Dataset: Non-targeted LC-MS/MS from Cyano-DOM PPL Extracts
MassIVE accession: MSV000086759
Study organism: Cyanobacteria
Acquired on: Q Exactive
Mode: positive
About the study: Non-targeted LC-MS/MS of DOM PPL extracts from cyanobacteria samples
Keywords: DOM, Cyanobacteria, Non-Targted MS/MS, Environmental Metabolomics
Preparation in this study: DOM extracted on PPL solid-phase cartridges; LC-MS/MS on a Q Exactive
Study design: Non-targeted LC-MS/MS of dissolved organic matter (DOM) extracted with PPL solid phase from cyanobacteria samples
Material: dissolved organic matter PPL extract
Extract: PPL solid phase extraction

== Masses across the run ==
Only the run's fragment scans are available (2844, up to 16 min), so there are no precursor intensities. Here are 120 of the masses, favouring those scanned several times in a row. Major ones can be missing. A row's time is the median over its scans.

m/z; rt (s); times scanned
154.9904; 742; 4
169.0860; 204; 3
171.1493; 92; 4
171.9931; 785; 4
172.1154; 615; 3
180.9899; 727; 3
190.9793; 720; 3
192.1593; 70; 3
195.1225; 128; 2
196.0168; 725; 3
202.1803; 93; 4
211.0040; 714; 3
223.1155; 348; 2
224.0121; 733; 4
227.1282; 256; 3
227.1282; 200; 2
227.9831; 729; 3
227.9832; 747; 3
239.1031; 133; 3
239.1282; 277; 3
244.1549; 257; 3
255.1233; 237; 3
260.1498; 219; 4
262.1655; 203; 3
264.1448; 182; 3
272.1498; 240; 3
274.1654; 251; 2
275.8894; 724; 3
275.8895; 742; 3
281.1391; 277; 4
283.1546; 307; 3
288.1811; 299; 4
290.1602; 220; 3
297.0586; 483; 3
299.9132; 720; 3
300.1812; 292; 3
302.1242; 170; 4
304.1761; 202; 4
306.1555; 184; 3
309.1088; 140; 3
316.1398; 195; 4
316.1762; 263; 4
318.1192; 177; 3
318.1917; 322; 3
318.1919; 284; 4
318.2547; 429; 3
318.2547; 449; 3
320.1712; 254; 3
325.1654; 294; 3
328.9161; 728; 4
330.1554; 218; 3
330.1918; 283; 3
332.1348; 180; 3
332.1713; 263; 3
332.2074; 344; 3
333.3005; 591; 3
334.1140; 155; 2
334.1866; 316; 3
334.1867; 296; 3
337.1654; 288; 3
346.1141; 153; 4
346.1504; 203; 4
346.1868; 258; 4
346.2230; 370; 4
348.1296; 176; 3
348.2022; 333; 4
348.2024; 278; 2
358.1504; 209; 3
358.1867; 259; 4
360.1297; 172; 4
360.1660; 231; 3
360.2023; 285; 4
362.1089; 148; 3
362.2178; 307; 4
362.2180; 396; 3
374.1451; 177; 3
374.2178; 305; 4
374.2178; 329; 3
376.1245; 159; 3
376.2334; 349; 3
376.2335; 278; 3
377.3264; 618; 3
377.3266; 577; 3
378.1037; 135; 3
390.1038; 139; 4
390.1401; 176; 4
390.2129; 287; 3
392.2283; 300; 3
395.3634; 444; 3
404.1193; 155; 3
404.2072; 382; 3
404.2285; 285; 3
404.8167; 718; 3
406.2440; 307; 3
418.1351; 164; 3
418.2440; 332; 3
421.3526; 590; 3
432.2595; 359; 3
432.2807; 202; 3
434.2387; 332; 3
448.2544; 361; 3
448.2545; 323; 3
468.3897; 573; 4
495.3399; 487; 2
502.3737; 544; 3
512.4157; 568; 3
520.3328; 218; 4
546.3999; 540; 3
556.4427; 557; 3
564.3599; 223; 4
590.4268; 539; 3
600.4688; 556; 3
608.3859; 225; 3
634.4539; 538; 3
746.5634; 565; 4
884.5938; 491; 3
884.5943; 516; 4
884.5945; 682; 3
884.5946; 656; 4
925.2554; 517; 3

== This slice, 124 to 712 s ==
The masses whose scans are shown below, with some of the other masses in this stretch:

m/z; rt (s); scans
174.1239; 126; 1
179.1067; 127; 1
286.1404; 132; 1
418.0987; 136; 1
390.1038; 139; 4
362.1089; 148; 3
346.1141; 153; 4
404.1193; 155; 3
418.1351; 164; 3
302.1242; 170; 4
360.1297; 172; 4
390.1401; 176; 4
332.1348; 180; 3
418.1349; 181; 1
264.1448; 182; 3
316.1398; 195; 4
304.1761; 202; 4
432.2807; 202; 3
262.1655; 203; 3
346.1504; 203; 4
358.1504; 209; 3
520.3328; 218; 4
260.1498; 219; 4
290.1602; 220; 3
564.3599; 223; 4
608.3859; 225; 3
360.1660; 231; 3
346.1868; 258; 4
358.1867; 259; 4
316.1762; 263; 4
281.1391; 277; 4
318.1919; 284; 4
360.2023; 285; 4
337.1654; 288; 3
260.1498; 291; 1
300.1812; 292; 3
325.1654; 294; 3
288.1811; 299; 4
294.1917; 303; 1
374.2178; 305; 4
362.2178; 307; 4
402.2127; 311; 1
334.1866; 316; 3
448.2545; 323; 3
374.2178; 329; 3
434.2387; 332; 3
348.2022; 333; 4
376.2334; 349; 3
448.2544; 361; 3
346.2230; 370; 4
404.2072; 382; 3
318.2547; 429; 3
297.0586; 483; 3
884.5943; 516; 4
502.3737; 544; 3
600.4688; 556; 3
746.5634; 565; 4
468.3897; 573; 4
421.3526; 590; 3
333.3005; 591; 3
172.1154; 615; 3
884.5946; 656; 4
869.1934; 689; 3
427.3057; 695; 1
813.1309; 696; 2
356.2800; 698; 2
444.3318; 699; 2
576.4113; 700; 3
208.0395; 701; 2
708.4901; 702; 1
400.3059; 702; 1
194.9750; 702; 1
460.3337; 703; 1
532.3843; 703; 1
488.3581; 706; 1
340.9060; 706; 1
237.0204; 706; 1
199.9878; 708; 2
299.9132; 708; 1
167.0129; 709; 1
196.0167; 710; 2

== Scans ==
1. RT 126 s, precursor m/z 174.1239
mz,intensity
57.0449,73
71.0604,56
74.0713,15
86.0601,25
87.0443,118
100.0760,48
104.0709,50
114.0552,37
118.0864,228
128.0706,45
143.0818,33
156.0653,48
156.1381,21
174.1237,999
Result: Likely formula C7H15N3O2 ([M+H]+, ion C7H16N3O2+). (p = 0.81).
Candidates for C7H15N3O2 [M+H]+, with the chance of each:
4-[methyl-(N'-methylcarbamimidoyl)amino]butanoic acid, CN=C(N)N(C)CCCC(=O)O 0.17
none of these 0.83
Peak formulas, by exact mass:
57.0449 = C2H5N2+
71.0604 = C3H7N2+
86.0601 = C4H8NO+ loss of C3H8N2O
87.0443 = C4H7O2+ loss of C3H9N3
100.0760 = C5H10NO+ loss of C2H6N2O
104.0709 = C4H10NO2+ loss of C3H6N2
114.0552 = C5H8NO2+ loss of C2H8N2
118.0864 = C5H12NO2+ loss of C2H4N2
128.0706 = C6H10NO2+ loss of CH6N2
143.0818 = C6H11N2O2+ loss of CH5N
174.1237 = C7H16N3O2+ precursor

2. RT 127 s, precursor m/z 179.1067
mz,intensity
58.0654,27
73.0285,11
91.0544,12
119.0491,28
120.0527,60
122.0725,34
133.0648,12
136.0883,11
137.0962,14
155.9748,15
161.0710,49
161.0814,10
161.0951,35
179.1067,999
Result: Likely formula C11H14O2 ([M+H]+, ion C11H15O2+).

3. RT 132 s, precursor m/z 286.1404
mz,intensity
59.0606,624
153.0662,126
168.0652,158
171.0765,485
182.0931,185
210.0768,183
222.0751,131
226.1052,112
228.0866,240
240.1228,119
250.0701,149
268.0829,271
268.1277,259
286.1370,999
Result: Small ions: 59.0606 C2H7N2+.

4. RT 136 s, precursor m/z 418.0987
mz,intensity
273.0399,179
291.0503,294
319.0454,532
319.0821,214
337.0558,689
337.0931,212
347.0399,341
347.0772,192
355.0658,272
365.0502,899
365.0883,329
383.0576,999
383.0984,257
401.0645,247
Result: Likely formula C16H16O12 ([M+NH4]+, ion C16H20NO12+). (p = 0.98).
Peak formulas, by exact mass:
273.0399 = C14H9O6+
291.0503 = C14H11O7+
319.0454 = C15H11O8+
337.0558 = C15H13O9+
347.0399 = C16H11O9+
355.0658 = C15H15O10+ loss of CH5NO2
365.0502 = C16H13O10+ loss of 2 H2O + NH3

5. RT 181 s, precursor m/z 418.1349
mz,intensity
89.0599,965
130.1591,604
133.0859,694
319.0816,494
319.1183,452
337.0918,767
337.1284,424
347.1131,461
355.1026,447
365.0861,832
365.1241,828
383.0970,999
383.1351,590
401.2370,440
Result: Tentative composition C17H24NO11+. (p = 0.85).
Peak formulas, by exact mass:
89.0599 = C4H9O2+
133.0859 = C6H13O3+
319.0816 = C16H15O7+
337.0918 = C16H17O8+
355.1026 = C16H19O9+ loss of CH5NO2
365.0861 = C17H17O9+ loss of 2 H2O + NH3
383.0970 = C17H19O10+ loss of H2O + NH3

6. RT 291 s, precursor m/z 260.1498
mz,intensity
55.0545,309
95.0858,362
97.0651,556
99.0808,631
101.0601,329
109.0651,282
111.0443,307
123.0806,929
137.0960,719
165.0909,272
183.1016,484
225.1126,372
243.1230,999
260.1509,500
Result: Tentative composition C12H22NO5+. (p = 0.64).
Peak formulas, by exact mass:
55.0545 = C4H7+
95.0858 = C7H11+
97.0651 = C6H9O+
99.0808 = C6H11O+
101.0601 = C5H9O2+
109.0651 = C7H9O+
111.0443 = C6H7O2+
123.0806 = C8H11O+
137.0960 = C9H13O+
165.0909 = C10H13O2+
183.1016 = C10H15O3+ loss of C2H7NO2
225.1126 = C12H17O4+ loss of H2O + NH3
243.1230 = C12H19O5+ loss of NH3
260.1509 = C12H22NO5+ precursor

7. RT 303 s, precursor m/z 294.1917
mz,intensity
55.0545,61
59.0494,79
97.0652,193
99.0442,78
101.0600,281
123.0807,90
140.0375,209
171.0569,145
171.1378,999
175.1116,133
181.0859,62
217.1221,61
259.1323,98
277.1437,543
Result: Small ions: 59.0494 C3H7O+, 55.0545 C4H7+.

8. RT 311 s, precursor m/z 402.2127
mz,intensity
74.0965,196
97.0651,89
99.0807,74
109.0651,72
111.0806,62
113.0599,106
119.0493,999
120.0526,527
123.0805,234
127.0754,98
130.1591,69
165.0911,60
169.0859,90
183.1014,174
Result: Tentative composition C19H32NO8+. (p = 0.51).
Peak formulas, by exact mass:
97.0651 = C6H9O+
99.0807 = C6H11O+
109.0651 = C7H9O+
111.0806 = C7H11O+
113.0599 = C6H9O2+
119.0493 = C8H7O+
123.0805 = C8H11O+
127.0754 = C7H11O2+
165.0911 = C10H13O2+
169.0859 = C9H13O3+
183.1014 = C10H15O3+

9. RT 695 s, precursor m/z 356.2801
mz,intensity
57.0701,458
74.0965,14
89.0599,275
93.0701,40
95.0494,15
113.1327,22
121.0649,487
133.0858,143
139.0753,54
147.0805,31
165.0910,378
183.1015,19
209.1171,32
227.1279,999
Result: Likely CC(C)(C)CC(C)(C)c1ccc(OCCOCCOCCO)cc1 (C20H34O4, [M+NH4]+). (p = 0.73). Class: Benzene and substituted derivatives.
Candidates for C20H34O4 [M+NH4]+, with the chance of each:
CC(C)(C)CC(C)(C)c1ccc(OCCOCCOCCO)cc1 0.73
none of these 0.27
Peak formulas, by exact mass:
57.0701 = C4H9+ from *C(C)(C)C
93.0701 = C7H9+
121.0649 = C8H9O+
139.0753 = C8H11O2+
165.0910 = C10H13O2+
227.1279 = C12H19O4+ from *c1ccc(OCCOCCOCCO)cc1

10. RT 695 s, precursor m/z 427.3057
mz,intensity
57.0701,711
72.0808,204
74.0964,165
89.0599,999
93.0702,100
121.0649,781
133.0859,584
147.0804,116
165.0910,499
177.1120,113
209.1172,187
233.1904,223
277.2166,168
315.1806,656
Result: Likely CC(C)(C)CC(C)(C)c1ccc(OCCOCCOCCOCCOCCO)cc1 (C24H42O6, [M+H]+). (p = 0.71). Class: Benzene and substituted derivatives.
Candidates for C24H42O6 [M+H]+, with the chance of each:
CC(C)(C)CC(C)(C)c1ccc(OCCOCCOCCOCCOCCO)cc1 0.71
none of these 0.29
Peak formulas, by exact mass:
57.0701 = C4H9+ from *C(C)(C)C
93.0702 = C7H9+
121.0649 = C8H9O+
147.0804 = C10H11O+
165.0910 = C10H13O2+
209.1172 = C12H17O3+
233.1904 = C16H25O+ from *CCOc1ccc(C(C)(C)CC(C)(C)C)cc1
277.2166 = C18H29O2+ from *CCOCCOc1ccc(C(C)(C)CC(C)(C)C)cc1
315.1806 = C16H27O6+ from *c1ccc(OCCOCCOCCOCCOCCO)cc1

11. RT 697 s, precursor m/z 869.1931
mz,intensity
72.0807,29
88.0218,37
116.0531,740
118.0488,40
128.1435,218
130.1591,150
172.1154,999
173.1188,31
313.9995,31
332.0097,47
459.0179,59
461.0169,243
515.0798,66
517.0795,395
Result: Small ions: 130.1591 C8H20N+, 128.1435 C8H18N+.

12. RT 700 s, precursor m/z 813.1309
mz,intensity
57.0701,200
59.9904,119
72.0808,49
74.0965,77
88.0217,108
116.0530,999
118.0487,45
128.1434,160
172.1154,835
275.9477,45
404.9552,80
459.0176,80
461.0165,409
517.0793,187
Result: Small ions: 128.1434 C8H18N+, 74.0965 C4H12N+, 57.0701 C4H9+.

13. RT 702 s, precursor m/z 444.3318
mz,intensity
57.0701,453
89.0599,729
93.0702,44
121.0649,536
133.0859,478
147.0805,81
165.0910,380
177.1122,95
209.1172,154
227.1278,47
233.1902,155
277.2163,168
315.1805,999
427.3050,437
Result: Likely CC(C)(C)CC(C)(C)c1ccc(OCCOCCOCCOCCOCCO)cc1 (C24H42O6, [M+NH4]+). (p = 0.77). Class: Benzene and substituted derivatives.
Candidates for C24H42O6 [M+NH4]+, with the chance of each:
CC(C)(C)CC(C)(C)c1ccc(OCCOCCOCCOCCOCCO)cc1 0.77
none of these 0.23
Peak formulas, by exact mass:
57.0701 = C4H9+ from *C(C)(C)C
93.0702 = C7H9+
121.0649 = C8H9O+
147.0805 = C10H11O+
165.0910 = C10H13O2+
209.1172 = C12H17O3+
227.1278 = C12H19O4+
233.1902 = C16H25O+ from *CCOc1ccc(C(C)(C)CC(C)(C)C)cc1
315.1805 = C16H27O6+ from *c1ccc(OCCOCCOCCOCCOCCO)cc1
427.3050 = C24H43O6+ loss of NH3

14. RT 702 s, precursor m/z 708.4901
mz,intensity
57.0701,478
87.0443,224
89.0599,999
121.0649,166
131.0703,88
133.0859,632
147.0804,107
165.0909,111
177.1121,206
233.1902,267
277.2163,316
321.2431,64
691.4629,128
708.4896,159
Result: [M+NH4]+ of C36H66O12; best candidate, uncertain: Octoxynol-11, CC(C)(C)CC(C)(C)c1ccc(OCCOCCOCCOCCOCCOCCOCCOCCOCCOCCOCCO)cc1. (p = 0.65).
Candidates for C36H66O12 [M+NH4]+, with the chance of each:
Octoxynol-11, CC(C)(C)CC(C)(C)c1ccc(OCCOCCOCCOCCOCCOCCOCCOCCOCCOCCOCCO)cc1 0.65
CCCCCCCCc1ccc(OCCOCCOCCOCCOCCOCCOCCOCCOCCOCCOCCO)cc1 0.03
none of these 0.32
Peak formulas, by exact mass:
57.0701 = C4H9+
87.0443 = C4H7O2+
89.0599 = C4H9O2+
121.0649 = C8H9O+
131.0703 = C6H11O3+
133.0859 = C6H13O3+
147.0804 = C10H11O+
165.0909 = C10H13O2+
177.1121 = C8H17O4+
233.1902 = C16H25O+
277.2163 = C18H29O2+
321.2431 = C20H33O3+
691.4629 = C36H67O12+ loss of NH3
708.4896 = C36H70NO12+ precursor

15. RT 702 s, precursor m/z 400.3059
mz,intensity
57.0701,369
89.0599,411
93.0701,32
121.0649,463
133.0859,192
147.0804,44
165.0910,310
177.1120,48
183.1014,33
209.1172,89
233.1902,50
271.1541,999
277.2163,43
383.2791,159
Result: Likely Triton X-45(n=4), CC(C)(C)CC(C)(C)c1ccc(OCCOCCOCCOCCO)cc1 (C22H38O5, [M+NH4]+). (p = 0.80). Class: Benzene and substituted derivatives.
Candidates for C22H38O5 [M+NH4]+, with the chance of each:
Triton X-45(n=4), CC(C)(C)CC(C)(C)c1ccc(OCCOCCOCCOCCO)cc1 0.80
none of these 0.20
Peak formulas, by exact mass:
57.0701 = C4H9+ from *C(C)(C)C
121.0649 = C8H9O+
147.0804 = C10H11O+
165.0910 = C10H13O2+
209.1172 = C12H17O3+
271.1541 = C14H23O5+ from *c1ccc(OCCOCCOCCOCCO)cc1
383.2791 = C22H39O5+ loss of NH3

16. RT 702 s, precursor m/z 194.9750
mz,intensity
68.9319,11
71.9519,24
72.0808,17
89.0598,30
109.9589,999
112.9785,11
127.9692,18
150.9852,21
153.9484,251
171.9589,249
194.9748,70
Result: Likely inorganic or metal-containing ion. (p = 0.80)

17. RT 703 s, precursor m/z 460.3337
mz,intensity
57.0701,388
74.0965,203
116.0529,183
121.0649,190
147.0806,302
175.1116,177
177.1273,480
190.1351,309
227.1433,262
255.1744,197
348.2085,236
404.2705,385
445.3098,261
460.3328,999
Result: Candidate ion formulas, none certain: C30H42N3O+ 0.46. Precursor loses C4H8 to 404.2705. Small ions: 74.0965 C4H12N+, 57.0701 C4H9+.

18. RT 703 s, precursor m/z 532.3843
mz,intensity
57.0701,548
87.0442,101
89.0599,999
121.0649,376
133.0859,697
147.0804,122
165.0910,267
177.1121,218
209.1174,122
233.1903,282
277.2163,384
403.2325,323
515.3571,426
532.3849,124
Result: Likely CC(C)(C)CC(C)(C)c1ccc(OCCOCCOCCOCCOCCOCCOCCO)cc1 (C28H50O8, [M+NH4]+). (p = 0.75).
Candidates for C28H50O8 [M+NH4]+, with the chance of each:
CC(C)(C)CC(C)(C)c1ccc(OCCOCCOCCOCCOCCOCCOCCO)cc1 0.75
none of these 0.25
Peak formulas, by exact mass:
57.0701 = C4H9+ from *C(C)(C)C
87.0442 = C4H7O2+
121.0649 = C8H9O+
147.0804 = C10H11O+
165.0910 = C10H13O2+
209.1174 = C12H17O3+
233.1903 = C16H25O+ from *CCOc1ccc(C(C)(C)CC(C)(C)C)cc1
277.2163 = C18H29O2+ from *CCOCCOc1ccc(C(C)(C)CC(C)(C)C)cc1
403.2325 = C20H35O8+ from *c1ccc(OCCOCCOCCOCCOCCOCCOCCO)cc1
515.3571 = C28H51O8+ loss of NH3
532.3849 = C28H54NO8+ precursor

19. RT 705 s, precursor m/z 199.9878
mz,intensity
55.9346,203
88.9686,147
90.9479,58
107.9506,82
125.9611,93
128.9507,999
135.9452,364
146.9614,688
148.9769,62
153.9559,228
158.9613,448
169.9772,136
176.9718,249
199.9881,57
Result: Likely inorganic or metal-containing ion. (p = 0.80)

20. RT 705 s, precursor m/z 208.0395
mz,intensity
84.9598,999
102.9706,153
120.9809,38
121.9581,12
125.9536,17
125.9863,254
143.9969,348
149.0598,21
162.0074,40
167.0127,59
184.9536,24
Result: Reads as calcium adduct ion (CaC7H10N3O2+). (p = 0.80)

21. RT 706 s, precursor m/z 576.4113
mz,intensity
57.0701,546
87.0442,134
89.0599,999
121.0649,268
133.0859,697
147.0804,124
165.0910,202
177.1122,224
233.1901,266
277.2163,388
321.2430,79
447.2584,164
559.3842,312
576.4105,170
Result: [M+NH4]+ of C30H54O9; best candidate, uncertain: Anapoe-X-114, CC(C)(C)CC(C)(C)c1ccc(OCCOCCOCCOCCOCCOCCOCCOCCO)cc1. (p = 0.54).
Candidates for C30H54O9 [M+NH4]+, with the chance of each:
Anapoe-X-114, CC(C)(C)CC(C)(C)c1ccc(OCCOCCOCCOCCOCCOCCOCCOCCO)cc1 0.54
CCCCCCCCc1ccc(OCCOCCOCCOCCOCCOCCOCCOCCO)cc1 0.11
none of these 0.35
Peak formulas, by exact mass:
57.0701 = C4H9+
87.0442 = C4H7O2+
89.0599 = C4H9O2+
121.0649 = C8H9O+
133.0859 = C6H13O3+
147.0804 = C10H11O+
165.0910 = C10H13O2+
177.1122 = C8H17O4+
233.1901 = C16H25O+
277.2163 = C18H29O2+
447.2584 = C22H39O9+
559.3842 = C30H55O9+ loss of NH3
576.4105 = C30H58NO9+ precursor

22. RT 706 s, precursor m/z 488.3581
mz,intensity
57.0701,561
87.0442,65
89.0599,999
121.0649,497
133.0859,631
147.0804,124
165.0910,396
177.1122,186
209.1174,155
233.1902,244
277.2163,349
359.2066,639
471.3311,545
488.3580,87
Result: Likely CC(C)(C)CC(C)(C)c1ccc(OCCOCCOCCOCCOCCOCCO)cc1 (C26H46O7, [M+NH4]+). (p = 0.78). Class: Benzene and substituted derivatives.
Candidates for C26H46O7 [M+NH4]+, with the chance of each:
CC(C)(C)CC(C)(C)c1ccc(OCCOCCOCCOCCOCCOCCO)cc1 0.78
none of these 0.22
Peak formulas, by exact mass:
57.0701 = C4H9+ from *C(C)(C)C
87.0442 = C4H7O2+
121.0649 = C8H9O+
147.0804 = C10H11O+
165.0910 = C10H13O2+
209.1174 = C12H17O3+
233.1902 = C16H25O+ from *CCOc1ccc(C(C)(C)CC(C)(C)C)cc1
359.2066 = C18H31O7+ from *c1ccc(OCCOCCOCCOCCOCCOCCO)cc1
471.3311 = C26H47O7+ loss of NH3
488.3580 = C26H50NO7+ precursor

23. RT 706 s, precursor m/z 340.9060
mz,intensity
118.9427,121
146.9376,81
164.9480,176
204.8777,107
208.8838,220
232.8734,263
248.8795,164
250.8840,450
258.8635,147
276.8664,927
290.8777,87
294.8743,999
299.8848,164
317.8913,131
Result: Likely inorganic or metal-containing ion. (p = 0.80)

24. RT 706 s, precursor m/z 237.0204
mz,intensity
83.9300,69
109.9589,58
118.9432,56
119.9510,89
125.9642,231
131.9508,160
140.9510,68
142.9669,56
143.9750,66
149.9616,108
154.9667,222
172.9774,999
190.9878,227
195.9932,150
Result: Likely inorganic or metal-containing ion. (p = 0.80)

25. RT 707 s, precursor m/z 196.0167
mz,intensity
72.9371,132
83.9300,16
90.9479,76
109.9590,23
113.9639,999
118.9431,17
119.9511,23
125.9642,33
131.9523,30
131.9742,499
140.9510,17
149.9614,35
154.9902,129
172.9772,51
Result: Likely inorganic or metal-containing ion. (p = 0.80)

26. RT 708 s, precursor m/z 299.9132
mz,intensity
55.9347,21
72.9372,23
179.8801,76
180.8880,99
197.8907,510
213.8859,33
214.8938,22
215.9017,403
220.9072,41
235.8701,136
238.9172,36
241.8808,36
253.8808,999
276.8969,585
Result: Likely inorganic or metal-containing ion. (p = 0.80)

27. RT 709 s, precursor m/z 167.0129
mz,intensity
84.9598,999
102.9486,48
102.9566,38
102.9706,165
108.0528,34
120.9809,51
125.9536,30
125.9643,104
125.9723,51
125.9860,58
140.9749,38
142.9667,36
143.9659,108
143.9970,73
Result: Likely inorganic or metal-containing ion. (p = 0.80)

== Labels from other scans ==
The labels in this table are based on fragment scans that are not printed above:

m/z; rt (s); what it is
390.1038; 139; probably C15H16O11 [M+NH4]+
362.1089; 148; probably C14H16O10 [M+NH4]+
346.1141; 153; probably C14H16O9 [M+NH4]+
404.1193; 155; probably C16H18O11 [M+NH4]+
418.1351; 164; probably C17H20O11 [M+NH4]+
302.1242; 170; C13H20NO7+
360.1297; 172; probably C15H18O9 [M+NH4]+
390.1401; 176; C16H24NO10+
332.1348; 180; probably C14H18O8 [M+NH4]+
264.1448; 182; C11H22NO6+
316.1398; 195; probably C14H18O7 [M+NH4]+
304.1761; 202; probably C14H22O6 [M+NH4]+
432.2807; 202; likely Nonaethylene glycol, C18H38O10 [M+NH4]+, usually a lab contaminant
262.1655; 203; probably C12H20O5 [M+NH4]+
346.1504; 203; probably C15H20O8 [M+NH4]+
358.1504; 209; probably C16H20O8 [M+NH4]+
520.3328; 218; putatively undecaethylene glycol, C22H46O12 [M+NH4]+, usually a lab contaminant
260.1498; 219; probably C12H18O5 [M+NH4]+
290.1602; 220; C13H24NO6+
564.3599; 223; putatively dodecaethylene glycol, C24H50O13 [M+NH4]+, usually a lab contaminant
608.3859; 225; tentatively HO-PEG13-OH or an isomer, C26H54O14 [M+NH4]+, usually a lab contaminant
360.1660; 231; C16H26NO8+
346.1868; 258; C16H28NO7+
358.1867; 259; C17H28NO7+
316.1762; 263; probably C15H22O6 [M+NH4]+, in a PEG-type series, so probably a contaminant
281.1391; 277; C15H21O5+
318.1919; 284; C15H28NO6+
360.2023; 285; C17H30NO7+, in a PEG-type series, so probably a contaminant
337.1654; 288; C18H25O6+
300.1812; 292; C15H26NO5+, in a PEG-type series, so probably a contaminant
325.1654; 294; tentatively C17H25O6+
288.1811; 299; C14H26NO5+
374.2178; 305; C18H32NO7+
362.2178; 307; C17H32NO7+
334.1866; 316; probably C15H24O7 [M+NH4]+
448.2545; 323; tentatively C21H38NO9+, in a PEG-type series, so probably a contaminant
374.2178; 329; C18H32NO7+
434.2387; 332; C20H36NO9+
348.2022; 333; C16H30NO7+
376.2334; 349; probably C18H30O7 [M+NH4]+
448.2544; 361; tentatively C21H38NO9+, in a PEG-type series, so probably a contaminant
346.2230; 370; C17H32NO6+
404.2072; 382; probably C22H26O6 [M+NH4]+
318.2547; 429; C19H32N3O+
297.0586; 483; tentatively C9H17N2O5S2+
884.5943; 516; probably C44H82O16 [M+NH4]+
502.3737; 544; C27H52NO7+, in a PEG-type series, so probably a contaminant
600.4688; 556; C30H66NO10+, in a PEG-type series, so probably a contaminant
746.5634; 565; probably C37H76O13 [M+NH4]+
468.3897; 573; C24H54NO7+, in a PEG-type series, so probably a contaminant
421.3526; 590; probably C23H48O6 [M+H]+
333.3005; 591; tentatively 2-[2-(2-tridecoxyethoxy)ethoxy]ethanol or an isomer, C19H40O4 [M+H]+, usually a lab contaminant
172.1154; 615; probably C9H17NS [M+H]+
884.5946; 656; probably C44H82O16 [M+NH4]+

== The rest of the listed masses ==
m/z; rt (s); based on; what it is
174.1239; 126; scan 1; probably C7H15N3O2 [M+H]+
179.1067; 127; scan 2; probably C11H14O2 [M+H]+
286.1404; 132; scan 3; unassigned
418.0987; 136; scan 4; probably C16H16O12 [M+NH4]+
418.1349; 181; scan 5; tentatively C17H24NO11+
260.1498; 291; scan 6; tentatively C12H22NO5+
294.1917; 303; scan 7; unassigned
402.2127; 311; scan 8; tentatively C19H32NO8+
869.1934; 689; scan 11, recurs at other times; unassigned (perhaps background, or a peak's tail)
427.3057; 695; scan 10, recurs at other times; likely CC(C)(C)CC(C)(C)c1ccc(OCCOCCOCCOCCOCCO)cc1, C24H42O6 [M+H]+, usually a lab contaminant (perhaps background, or a peak's tail)
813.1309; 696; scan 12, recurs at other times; unassigned (perhaps background, or a peak's tail)
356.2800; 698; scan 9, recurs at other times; likely CC(C)(C)CC(C)(C)c1ccc(OCCOCCOCCO)cc1, C20H34O4 [M+NH4]+, usually a lab contaminant (perhaps background, or a peak's tail)
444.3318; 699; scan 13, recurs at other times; likely CC(C)(C)CC(C)(C)c1ccc(OCCOCCOCCOCCOCCO)cc1, C24H42O6 [M+NH4]+, usually a lab contaminant (perhaps background, or a peak's tail)
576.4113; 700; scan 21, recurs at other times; tentatively Anapoe-X-114, C30H54O9 [M+NH4]+, usually a lab contaminant (perhaps background, or a peak's tail)
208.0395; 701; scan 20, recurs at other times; probably a calcium adduct ion (perhaps background, or a peak's tail)
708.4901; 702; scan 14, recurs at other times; tentatively Octoxynol-11, C36H66O12 [M+NH4]+, usually a lab contaminant (perhaps background, or a peak's tail)
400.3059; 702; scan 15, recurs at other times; likely Triton X-45(n=4), C22H38O5 [M+NH4]+, usually a lab contaminant (perhaps background, or a peak's tail)
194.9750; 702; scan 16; probably an inorganic or metal-containing ion
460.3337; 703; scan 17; unassigned
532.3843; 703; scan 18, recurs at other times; likely CC(C)(C)CC(C)(C)c1ccc(OCCOCCOCCOCCOCCOCCOCCO)cc1, C28H50O8 [M+NH4]+, usually a lab contaminant (perhaps background, or a peak's tail)
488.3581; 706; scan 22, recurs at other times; likely CC(C)(C)CC(C)(C)c1ccc(OCCOCCOCCOCCOCCOCCO)cc1, C26H46O7 [M+NH4]+, usually a lab contaminant (perhaps background, or a peak's tail)
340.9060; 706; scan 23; probably an inorganic or metal-containing ion
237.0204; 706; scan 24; probably an inorganic or metal-containing ion
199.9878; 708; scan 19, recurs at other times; probably an inorganic or metal-containing ion (perhaps background, or a peak's tail)
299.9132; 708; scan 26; probably an inorganic or metal-containing ion
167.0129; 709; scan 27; probably an inorganic or metal-containing ion
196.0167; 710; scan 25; probably an inorganic or metal-containing ion